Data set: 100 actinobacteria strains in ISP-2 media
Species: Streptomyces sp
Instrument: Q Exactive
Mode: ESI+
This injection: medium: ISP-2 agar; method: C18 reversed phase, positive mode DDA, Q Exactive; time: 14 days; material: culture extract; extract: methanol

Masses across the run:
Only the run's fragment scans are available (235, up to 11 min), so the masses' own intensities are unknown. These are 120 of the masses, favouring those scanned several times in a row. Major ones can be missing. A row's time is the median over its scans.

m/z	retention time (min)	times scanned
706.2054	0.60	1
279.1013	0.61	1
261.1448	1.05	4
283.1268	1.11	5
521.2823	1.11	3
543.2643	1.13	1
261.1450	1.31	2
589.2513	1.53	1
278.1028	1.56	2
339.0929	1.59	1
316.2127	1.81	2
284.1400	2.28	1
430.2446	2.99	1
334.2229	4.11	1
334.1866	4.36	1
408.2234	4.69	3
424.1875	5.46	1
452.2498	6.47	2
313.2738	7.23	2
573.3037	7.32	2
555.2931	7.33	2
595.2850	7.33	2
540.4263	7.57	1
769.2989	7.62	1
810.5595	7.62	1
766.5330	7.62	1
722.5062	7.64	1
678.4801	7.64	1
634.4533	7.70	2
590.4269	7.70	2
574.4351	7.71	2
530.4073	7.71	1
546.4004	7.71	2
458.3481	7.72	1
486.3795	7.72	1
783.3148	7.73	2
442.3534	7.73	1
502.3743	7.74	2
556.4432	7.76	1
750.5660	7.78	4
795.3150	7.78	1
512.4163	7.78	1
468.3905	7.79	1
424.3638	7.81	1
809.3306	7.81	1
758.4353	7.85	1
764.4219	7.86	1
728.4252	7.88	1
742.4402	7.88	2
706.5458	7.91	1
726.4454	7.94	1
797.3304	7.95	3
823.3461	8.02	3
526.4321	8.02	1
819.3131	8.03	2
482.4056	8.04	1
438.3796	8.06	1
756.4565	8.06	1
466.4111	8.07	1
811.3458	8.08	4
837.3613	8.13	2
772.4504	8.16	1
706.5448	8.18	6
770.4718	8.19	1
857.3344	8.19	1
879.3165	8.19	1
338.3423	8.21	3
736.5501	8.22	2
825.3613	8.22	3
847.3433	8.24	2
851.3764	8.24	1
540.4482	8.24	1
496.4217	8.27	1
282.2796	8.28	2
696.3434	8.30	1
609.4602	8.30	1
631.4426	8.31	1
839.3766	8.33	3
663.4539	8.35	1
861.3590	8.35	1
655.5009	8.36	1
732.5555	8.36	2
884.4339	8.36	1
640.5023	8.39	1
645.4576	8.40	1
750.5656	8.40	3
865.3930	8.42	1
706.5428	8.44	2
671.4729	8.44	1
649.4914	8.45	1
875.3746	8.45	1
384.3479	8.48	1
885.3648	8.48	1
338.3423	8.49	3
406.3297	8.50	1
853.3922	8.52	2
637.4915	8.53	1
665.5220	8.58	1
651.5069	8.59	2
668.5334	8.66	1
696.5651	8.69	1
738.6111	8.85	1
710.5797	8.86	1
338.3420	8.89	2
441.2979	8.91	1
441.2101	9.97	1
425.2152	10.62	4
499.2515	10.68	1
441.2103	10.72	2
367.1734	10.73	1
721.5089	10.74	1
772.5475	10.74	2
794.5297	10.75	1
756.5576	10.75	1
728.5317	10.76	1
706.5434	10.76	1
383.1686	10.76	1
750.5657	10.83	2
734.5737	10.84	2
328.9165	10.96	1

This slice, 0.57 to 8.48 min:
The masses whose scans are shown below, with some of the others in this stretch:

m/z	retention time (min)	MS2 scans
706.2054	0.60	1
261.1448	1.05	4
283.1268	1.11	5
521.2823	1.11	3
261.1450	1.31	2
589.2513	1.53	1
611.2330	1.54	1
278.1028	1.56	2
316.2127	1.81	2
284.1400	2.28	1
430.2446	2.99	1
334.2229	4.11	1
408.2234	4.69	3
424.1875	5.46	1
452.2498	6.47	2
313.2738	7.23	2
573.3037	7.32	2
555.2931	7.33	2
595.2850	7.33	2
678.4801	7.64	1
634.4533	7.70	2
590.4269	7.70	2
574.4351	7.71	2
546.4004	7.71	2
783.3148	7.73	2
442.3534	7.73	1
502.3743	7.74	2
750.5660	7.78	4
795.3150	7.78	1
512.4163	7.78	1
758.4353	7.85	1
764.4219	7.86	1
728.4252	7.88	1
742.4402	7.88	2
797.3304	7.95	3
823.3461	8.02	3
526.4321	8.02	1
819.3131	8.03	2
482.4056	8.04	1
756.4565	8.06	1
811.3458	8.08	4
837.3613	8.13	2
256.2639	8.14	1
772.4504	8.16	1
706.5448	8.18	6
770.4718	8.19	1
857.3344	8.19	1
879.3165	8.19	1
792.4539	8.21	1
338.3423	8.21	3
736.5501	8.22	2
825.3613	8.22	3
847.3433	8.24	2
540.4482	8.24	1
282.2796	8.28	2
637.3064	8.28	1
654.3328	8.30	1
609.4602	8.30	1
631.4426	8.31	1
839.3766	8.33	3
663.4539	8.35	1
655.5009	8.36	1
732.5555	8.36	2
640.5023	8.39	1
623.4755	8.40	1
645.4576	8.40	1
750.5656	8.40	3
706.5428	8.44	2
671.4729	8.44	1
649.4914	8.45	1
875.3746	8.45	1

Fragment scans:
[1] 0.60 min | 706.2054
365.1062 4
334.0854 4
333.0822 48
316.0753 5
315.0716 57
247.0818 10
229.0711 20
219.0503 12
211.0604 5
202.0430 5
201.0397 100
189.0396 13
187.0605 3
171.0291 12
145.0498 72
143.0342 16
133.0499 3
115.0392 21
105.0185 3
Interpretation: Level 4: C25H40NO22+.
Fragment ions:
333.0822 C13H17O10+
315.0716 C13H15O9+
247.0818 C10H15O7+
229.0711 C10H13O6+
219.0503 C8H11O7+
211.0604 C10H11O5+
201.0397 C8H9O6+
189.0396 C7H9O6+
171.0291 C7H7O5+
145.0498 C6H9O4+
143.0342 C6H7O4+
115.0392 C5H7O3+

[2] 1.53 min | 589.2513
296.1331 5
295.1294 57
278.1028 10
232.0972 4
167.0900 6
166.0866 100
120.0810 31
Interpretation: The ion is C28H37N4O10+. Likely class: Carboxylic acids and derivatives.
Fragment ions:
295.1294 C14H19N2O5+
278.1028 C14H16NO5+
166.0866 C9H12NO2+
120.0810 C8H10N+

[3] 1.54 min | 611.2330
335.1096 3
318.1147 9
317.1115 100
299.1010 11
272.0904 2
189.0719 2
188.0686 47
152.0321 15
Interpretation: The ion is C28H36N4NaO10+. Likely class: Carboxylic acids and derivatives.
Fragment ions:
299.1010 C14H16N2NaO4+
188.0686 C9H11NNaO2+
152.0321 C5H7NNaO3+

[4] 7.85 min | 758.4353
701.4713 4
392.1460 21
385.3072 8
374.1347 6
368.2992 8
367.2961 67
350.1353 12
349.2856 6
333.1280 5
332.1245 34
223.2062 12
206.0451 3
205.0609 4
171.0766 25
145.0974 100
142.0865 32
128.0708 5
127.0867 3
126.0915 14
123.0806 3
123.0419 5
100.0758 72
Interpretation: C39H60N5O10+; most likely C39H59N5O10 as [M+H]+. No structure assigned. Likely class: Carboxylic acids and derivatives.
Structure candidates for C39H59N5O10 [M+H]+, most likely first:
Nocardimicin B, CCCCCCCCCCCC(OC(=O)C(CCCCN(O)C(C)=O)NC(=O)c1coc(-c2ccccc2O)n1)C(C)C(=O)NC1CCCCN(O)C1=O 0.49
other 0.51
Fragment ions:
392.1460 C18H22N3O7+
385.3072 C21H41N2O4+
374.1347 C18H20N3O6+
367.2961 C21H39N2O3+
350.1353 C16H20N3O6+
349.2856 C21H37N2O2+
332.1245 C16H18N3O5+
223.2062 C15H27O+
171.0766 C7H11N2O3+
145.0974 C6H13N2O2+
142.0865 C7H12NO2+
128.0708 C6H10NO2+
126.0915 C7H12NO+
100.0758 C5H10NO+

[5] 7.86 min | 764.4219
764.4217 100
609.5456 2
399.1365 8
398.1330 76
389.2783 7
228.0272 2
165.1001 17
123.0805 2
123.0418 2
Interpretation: C39H59N5NaO9+; most likely C39H59N5O9 as [M+Na]+. No structure assigned. Likely class: Carboxylic acids and derivatives.
Fragment ions:
764.4217 precursor
165.1001 C7H14N2NaO+

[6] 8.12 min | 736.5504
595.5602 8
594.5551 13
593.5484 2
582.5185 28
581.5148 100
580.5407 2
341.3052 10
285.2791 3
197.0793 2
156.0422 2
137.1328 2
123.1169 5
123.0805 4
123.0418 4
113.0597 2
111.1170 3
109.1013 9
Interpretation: Best ion formula, uncertain: C39H79NO9P+. Likely class: Glycerophospholipids.
Fragment ions:
581.5148 C36H69O5+
341.3052 C21H41O3+
123.1169 C9H15+
123.0805 C8H11O+
109.1013 C8H13+

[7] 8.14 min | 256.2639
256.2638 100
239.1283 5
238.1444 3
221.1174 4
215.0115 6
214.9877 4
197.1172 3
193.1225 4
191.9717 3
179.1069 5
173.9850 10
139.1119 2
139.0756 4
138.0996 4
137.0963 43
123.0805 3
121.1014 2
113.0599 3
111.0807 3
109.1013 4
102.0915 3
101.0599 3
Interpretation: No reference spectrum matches. Ranked ion formulas (unconfirmed): C16H34NO+, score 0.11. Fragments with one fitting formula: 102.0915 C5H12NO+.

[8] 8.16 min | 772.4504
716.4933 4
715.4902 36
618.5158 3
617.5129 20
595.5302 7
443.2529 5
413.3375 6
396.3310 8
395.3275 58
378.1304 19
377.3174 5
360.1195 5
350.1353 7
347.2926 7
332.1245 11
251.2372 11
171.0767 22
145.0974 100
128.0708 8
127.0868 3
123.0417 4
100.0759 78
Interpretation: Tentatively CCCCCCCCCCCCCC(OC(=O)C(CCCCN(O)C=O)NC(=O)c1coc(-c2ccccc2O)n1)C(C)C(=O)NC1CCCCN(O)C1=O or a related isomer (C40H61N5O10, [M+H]+). Likely class: Carboxylic acids and derivatives.
Fragment ions:
443.2529 C25H35N2O5+
413.3375 C23H45N2O4+
395.3275 C23H43N2O3+
378.1304 C17H20N3O7+
377.3174 C23H41N2O2+
360.1195 C17H18N3O6+
350.1353 C16H20N3O6+
332.1245 C16H18N3O5+
251.2372 C17H31O+
171.0767 C7H11N2O3+
145.0974 C6H13N2O2+
128.0708 C6H10NO2+
100.0759 C5H10NO+

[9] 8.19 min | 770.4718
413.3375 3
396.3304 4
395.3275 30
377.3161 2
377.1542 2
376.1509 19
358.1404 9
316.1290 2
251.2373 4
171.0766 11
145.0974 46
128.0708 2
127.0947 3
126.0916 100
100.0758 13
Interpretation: Best ion formula, uncertain: C41H64N5O9+. Likely class: Carboxylic acids and derivatives.
Fragment ions:
395.3275 C23H43N2O3+
376.1509 C18H22N3O6+
358.1404 C18H20N3O5+
251.2373 C17H31O+
171.0766 C7H11N2O3+
145.0974 C6H13N2O2+
126.0916 C7H12NO+
100.0758 C5H10NO+

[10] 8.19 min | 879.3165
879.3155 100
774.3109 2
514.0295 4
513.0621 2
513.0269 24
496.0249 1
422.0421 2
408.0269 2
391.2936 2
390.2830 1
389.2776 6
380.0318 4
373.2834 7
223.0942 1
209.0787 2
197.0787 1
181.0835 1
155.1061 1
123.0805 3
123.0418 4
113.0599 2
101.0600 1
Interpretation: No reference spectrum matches. No formula scored well. Fragments with one fitting formula: 123.0805 C8H11O+, 113.0599 C6H9O2+, 101.0600 C5H9O2+.

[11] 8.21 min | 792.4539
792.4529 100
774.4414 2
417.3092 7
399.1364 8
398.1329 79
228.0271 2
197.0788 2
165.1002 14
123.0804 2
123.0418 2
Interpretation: C41H63N5NaO9+; most likely C41H63N5O9 as [M+Na]+. No structure assigned. Likely class: Carboxylic acids and derivatives.
Structure candidates for C41H63N5O9 [M+Na]+, most likely first:
CCCCCCCCCCCCCC(OC(=O)C(CCCCN(O)C(C)=O)NC(=O)c1coc(-c2ccccc2)n1)C(C)C(=O)NC1CCCCN(O)C1=O (in silico) 0.06
Nocardimicin E, CCCCCCCCCCCCCC(OC(=O)C(CCCCN(O)C(C)=O)NC(=O)c1coc(-c2ccccc2O)n1)C(C)C(=O)NC1CCCCNC1=O 0.04
other 0.90
Fragment ions:
792.4529 precursor
165.1002 C7H14N2NaO+

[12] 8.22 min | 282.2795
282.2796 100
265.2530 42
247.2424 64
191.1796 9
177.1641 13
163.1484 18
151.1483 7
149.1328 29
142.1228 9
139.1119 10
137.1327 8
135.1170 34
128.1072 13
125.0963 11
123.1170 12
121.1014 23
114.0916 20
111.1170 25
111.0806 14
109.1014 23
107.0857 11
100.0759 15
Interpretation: A weak lead: FA 18:1 amide, C18H35NO, [M+H]+.
Fragment ions:
282.2796 precursor
265.2530 C18H33O+ (loss of NH3)
247.2424 C18H31+ (loss of H2O + NH3)
151.1483 C11H19+
149.1328 C11H17+
142.1228 C8H16NO+
139.1119 C9H15O+
137.1327 C10H17+
135.1170 C10H15+
128.1072 C7H14NO+
125.0963 C8H13O+
123.1170 C9H15+
121.1014 C9H13+
114.0916 C6H12NO+
111.1170 C8H15+
111.0806 C7H11O+
109.1014 C8H13+
107.0857 C8H11+
100.0759 C5H10NO+

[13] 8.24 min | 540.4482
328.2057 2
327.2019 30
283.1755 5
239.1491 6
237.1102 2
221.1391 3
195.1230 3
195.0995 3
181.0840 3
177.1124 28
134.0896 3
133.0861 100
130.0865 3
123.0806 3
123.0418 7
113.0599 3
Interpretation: Tentatively CCCCCCCCCCCCCCOCCOCCOCCOCCOCCOCCOCCO or a related isomer (C28H58O8, [M+NH4]+). Likely class: Organooxygen compounds.
Fragment ions:
327.2019 C14H31O8+
283.1755 C12H27O7+
239.1491 C10H23O6+

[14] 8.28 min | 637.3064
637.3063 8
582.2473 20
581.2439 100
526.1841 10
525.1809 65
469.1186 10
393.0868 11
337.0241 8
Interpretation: Best ion formula, uncertain: C33H51O8P2+.
Structure candidates for C33H50O8P2 [M+H]+, most likely first:
CC(C)(C)c1ccc(OP2(=O)OCC3(CO2)COP(=O)(Oc2ccc(C(C)(C)C)cc2C(C)(C)C)OC3)c(C(C)(C)C)c1 0.47
other 0.53
Fragment ions:
637.3063 precursor
581.2439 C29H43O8P2+ (loss of C4H8)
525.1809 C25H35O8P2+
469.1186 C21H27O8P2+
393.0868 C15H23O8P2+
337.0241 C11H15O8P2+

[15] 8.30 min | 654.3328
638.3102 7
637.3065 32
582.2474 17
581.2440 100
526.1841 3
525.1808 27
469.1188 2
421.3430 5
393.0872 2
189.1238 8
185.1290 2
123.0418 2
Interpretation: Best ion formula, uncertain: C33H54NO8P2+. This spectrum alone may not be enough to confirm it.
Structure candidates for C33H50O8P2 [M+NH4]+, most likely first:
CC(C)(C)c1ccc(OP2(=O)OCC3(CO2)COP(=O)(Oc2ccc(C(C)(C)C)cc2C(C)(C)C)OC3)c(C(C)(C)C)c1 0.30
other 0.70
Fragment ions:
637.3065 C33H51O8P2+ (loss of NH3)
581.2440 C29H43O8P2+ (loss of C4H11N)
525.1808 C25H35O8P2+

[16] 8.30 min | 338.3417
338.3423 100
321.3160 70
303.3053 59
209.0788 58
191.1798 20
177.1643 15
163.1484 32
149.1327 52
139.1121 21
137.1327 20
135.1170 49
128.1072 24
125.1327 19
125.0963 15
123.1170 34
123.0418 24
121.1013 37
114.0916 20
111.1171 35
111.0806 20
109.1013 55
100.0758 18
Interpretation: A weak lead: FA 22:1 amide, C22H43NO, [M+H]+.
Fragment ions:
338.3423 precursor
321.3160 C22H41O+ (loss of NH3)
303.3053 C22H39+ (loss of H2O + NH3)
177.1643 C13H21+
163.1484 C12H19+
149.1327 C11H17+
139.1121 C9H15O+
137.1327 C10H17+
135.1170 C10H15+
128.1072 C7H14NO+
125.1327 C9H17+
125.0963 C8H13O+
123.1170 C9H15+
121.1013 C9H13+
114.0916 C6H12NO+
111.1171 C8H15+
111.0806 C7H11O+
109.1013 C8H13+
100.0758 C5H10NO+

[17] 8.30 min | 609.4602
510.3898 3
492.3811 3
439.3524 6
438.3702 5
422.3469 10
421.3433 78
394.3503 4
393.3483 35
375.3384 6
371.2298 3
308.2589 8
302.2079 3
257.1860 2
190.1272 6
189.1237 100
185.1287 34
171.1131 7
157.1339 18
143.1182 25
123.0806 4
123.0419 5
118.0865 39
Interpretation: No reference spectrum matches. Ranked ion formulas (unconfirmed): C33H61N4O6+, score 0.22. Fragments with one fitting formula: 157.1339 C8H17N2O+, 143.1182 C7H15N2O+, 118.0865 C5H12NO2+.

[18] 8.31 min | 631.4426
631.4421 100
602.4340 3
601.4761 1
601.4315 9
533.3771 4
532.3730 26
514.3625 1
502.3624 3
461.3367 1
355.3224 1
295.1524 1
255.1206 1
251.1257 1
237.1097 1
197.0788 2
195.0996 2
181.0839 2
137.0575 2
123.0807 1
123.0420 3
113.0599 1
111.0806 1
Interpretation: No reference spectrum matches. No formula scored well. Precursor loses CH2O to 601.4315. Fragments with one fitting formula: 123.0807 C8H11O+.

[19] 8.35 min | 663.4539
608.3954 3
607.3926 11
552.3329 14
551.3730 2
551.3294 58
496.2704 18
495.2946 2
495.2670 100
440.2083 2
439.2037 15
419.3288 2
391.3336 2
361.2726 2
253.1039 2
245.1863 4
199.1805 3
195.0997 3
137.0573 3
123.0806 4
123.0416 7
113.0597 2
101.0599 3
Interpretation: Likely Tris(2,4-di-tert-butylphenyl)phosphate, CC(C)(C)c1ccc(OP(=O)(Oc2ccc(C(C)(C)C)cc2C(C)(C)C)Oc2ccc(C(C)(C)C)cc2C(C)(C)C)c(C(C)(C)C)c1 (C42H63O4P, [M+H]+). Likely class: Organic phosphoric acids and derivatives.
Structure candidates for C42H63O4P [M+H]+, most likely first:
Tris(2,4-di-tert-butylphenyl)phosphate, CC(C)(C)c1ccc(OP(=O)(Oc2ccc(C(C)(C)C)cc2C(C)(C)C)Oc2ccc(C(C)(C)C)cc2C(C)(C)C)c(C(C)(C)C)c1 0.80
other 0.20
Fragment ions:
607.3926 C38H56O4P+ (loss of C4H8)
551.3294 C34H48O4P+
495.2670 C30H40O4P+
439.2037 C26H32O4P+
123.0806 C8H11O+

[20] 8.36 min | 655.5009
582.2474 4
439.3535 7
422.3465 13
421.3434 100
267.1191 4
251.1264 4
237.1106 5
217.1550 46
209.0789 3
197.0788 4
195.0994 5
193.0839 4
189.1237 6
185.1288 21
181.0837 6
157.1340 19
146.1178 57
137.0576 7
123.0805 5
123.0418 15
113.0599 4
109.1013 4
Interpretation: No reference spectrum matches. No formula scored well. Fragments with one fitting formula: 157.1340 C8H17N2O+, 146.1178 C7H16NO2+.

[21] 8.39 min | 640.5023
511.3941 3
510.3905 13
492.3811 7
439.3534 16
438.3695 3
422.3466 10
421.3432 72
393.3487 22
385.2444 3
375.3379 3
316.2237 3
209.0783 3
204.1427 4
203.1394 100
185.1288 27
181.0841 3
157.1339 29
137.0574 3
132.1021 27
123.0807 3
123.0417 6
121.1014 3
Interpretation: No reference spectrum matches. No formula scored well. Fragments with one fitting formula: 157.1339 C8H17N2O+, 132.1021 C6H14NO2+.

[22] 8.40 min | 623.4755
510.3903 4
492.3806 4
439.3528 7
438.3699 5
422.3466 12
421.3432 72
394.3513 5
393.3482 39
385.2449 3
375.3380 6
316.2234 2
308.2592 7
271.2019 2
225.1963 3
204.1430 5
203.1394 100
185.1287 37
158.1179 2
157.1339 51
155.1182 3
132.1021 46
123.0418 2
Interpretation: Best ion formula, uncertain: C34H63N4O6+.
Fragment ions:
492.3806 C28H50N3O4+
439.3528 C25H47N2O4+
438.3699 C25H48N3O3+
421.3432 C25H45N2O3+
393.3482 C24H45N2O2+
375.3380 C24H43N2O+
308.2592 C19H34NO2+
203.1394 C9H19N2O3+
185.1287 C9H17N2O2+
157.1339 C8H17N2O+
132.1021 C6H14NO2+

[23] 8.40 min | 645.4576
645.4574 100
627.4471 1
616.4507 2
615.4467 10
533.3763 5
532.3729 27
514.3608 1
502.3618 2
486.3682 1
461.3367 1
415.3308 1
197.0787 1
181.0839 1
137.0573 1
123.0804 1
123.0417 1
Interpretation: Best ion formula, uncertain: C34H62N4NaO6+. This scan alone may not settle the call.
Fragment ions:
645.4574 precursor
615.4467 C33H60N4NaO5+ (loss of CH2O)

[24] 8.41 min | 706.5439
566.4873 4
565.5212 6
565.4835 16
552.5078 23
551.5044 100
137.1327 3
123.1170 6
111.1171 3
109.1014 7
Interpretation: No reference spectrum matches. No formula scored well. Fragments with one fitting formula: 123.1170 C9H15+, 109.1014 C8H13+.

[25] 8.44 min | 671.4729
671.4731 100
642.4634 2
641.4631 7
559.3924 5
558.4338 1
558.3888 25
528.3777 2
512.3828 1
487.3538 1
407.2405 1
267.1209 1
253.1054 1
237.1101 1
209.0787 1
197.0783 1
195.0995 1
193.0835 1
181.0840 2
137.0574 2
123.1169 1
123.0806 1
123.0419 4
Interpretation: Best ion formula, uncertain: C36H64N4NaO6+.
Fragment ions:
671.4731 precursor
641.4631 C35H62N4NaO5+ (loss of CH2O)
195.0995 C9H16NaO3+
181.0840 C8H14NaO3+
137.0574 C6H10NaO2+
123.0806 C8H11O+

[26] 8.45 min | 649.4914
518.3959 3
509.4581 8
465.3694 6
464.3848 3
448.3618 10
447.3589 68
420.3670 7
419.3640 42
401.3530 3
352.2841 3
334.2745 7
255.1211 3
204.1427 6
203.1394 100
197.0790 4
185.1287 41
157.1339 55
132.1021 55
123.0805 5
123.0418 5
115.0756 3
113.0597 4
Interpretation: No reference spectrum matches. No formula scored well. Fragments with one fitting formula: 157.1339 C8H17N2O+, 132.1021 C6H14NO2+, 123.0805 C8H11O+.

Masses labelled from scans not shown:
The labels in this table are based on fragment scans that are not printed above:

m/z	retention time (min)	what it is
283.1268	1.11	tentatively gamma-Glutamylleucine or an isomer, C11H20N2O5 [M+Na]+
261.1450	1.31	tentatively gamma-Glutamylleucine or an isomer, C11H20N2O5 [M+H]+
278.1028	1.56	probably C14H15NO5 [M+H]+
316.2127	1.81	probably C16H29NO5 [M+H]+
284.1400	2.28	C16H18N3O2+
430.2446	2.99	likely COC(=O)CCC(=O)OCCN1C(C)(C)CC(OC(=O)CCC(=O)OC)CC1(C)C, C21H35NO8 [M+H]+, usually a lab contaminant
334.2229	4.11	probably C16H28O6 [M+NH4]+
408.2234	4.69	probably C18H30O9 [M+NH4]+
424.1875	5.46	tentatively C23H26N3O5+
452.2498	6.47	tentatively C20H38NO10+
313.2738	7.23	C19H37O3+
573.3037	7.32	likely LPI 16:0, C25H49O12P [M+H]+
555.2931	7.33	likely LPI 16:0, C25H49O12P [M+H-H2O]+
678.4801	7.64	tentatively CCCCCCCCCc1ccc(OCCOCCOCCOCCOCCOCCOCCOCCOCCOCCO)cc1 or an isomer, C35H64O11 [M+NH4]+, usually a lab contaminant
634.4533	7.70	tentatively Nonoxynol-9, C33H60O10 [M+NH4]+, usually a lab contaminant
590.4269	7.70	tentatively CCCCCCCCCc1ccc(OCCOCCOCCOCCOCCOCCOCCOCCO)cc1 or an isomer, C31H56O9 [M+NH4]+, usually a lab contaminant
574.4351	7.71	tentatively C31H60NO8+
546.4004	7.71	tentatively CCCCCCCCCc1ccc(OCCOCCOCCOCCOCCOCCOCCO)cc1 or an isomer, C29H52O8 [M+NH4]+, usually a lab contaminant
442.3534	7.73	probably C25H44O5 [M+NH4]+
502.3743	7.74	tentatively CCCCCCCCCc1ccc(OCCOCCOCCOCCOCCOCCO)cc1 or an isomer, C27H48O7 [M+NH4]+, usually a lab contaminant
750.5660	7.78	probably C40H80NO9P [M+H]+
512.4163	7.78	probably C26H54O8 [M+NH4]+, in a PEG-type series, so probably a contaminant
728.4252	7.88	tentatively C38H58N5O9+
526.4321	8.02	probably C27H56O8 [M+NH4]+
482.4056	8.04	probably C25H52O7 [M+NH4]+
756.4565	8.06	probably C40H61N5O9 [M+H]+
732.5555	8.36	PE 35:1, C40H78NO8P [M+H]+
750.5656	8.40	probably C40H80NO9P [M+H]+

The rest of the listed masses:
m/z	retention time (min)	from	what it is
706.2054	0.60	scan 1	C25H40NO22+
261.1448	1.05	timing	probably [M+H]+ of the molecule that gives 283.1268 (tentatively gamma-Glutamylleucine or an isomer)
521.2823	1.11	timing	probably [2M+H]+ of the molecule that gives 283.1268 (tentatively gamma-Glutamylleucine or an isomer)
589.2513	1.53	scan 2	C28H37N4O10+
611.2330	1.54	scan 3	C28H36N4NaO10+
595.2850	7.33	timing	probably [M+Na]+ of the molecule that gives 573.3037 (likely LPI 16:0)
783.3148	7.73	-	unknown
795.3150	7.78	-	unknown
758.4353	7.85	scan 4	probably C39H59N5O10 [M+H]+
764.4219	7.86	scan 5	probably C39H59N5O9 [M+Na]+
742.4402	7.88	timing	probably [M+H]+ of the molecule that gives 764.4219 (C39H59N5O9)
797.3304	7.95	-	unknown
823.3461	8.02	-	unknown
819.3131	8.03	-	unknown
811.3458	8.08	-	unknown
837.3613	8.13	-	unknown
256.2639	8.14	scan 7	unknown
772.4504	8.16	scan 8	tentatively CCCCCCCCCCCCCC(OC(=O)C(CCCCN(O)C=O)NC(=O)c1coc(-c2ccccc2O)n1)C(C)C(=O)NC1CCCCN(O)C1=O or an isomer, C40H61N5O10 [M+H]+
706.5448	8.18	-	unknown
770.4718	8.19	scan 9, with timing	probably [M+H]+ of the molecule that gives 792.4539 (C41H63N5O9)
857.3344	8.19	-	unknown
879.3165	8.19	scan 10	unknown
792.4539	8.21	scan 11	probably C41H63N5O9 [M+Na]+
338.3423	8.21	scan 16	tentatively FA 22:1 amide, C22H43NO [M+H]+, usually a lab contaminant
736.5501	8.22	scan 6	tentatively C39H79NO9P+
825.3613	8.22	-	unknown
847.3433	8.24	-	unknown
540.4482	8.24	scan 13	tentatively CCCCCCCCCCCCCCOCCOCCOCCOCCOCCOCCOCCO or an isomer, C28H58O8 [M+NH4]+, usually a lab contaminant
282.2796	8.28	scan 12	tentatively FA 18:1 amide, C18H35NO [M+H]+, usually a lab contaminant
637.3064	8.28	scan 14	tentatively C33H51O8P2+
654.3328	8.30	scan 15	tentatively C33H54NO8P2+
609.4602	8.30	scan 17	unknown
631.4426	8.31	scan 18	unknown
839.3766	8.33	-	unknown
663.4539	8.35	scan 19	likely Tris(2,4-di-tert-butylphenyl)phosphate, C42H63O4P [M+H]+, usually a lab contaminant
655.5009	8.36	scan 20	unknown
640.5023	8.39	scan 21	unknown
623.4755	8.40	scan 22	tentatively C34H63N4O6+
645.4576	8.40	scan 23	tentatively C34H62N4NaO6+
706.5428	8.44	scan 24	unknown
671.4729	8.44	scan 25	tentatively C36H64N4NaO6+
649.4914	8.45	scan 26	unknown
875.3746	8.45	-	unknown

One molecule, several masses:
- At 1.11 min, 3 masses probably come from one molecule, tentatively gamma-Glutamylleucine or an isomer (C11H20N2O5): 283.1268 [M+Na]+, 261.1448 [M+H]+ and 521.2823 [2M+H]+.
- At 7.32 min, 2 masses probably come from one molecule, likely LPI 16:0 (C25H49O12P): 573.3037 [M+H]+ and 595.2850 [M+Na]+.
- At 7.86 min, 2 masses probably come from one molecule, C39H59N5O9: 764.4219 [M+Na]+ and 742.4402 [M+H]+.
- At 8.21 min, 2 masses probably come from one molecule, C41H63N5O9: 792.4539 [M+Na]+ and 770.4718 [M+H]+.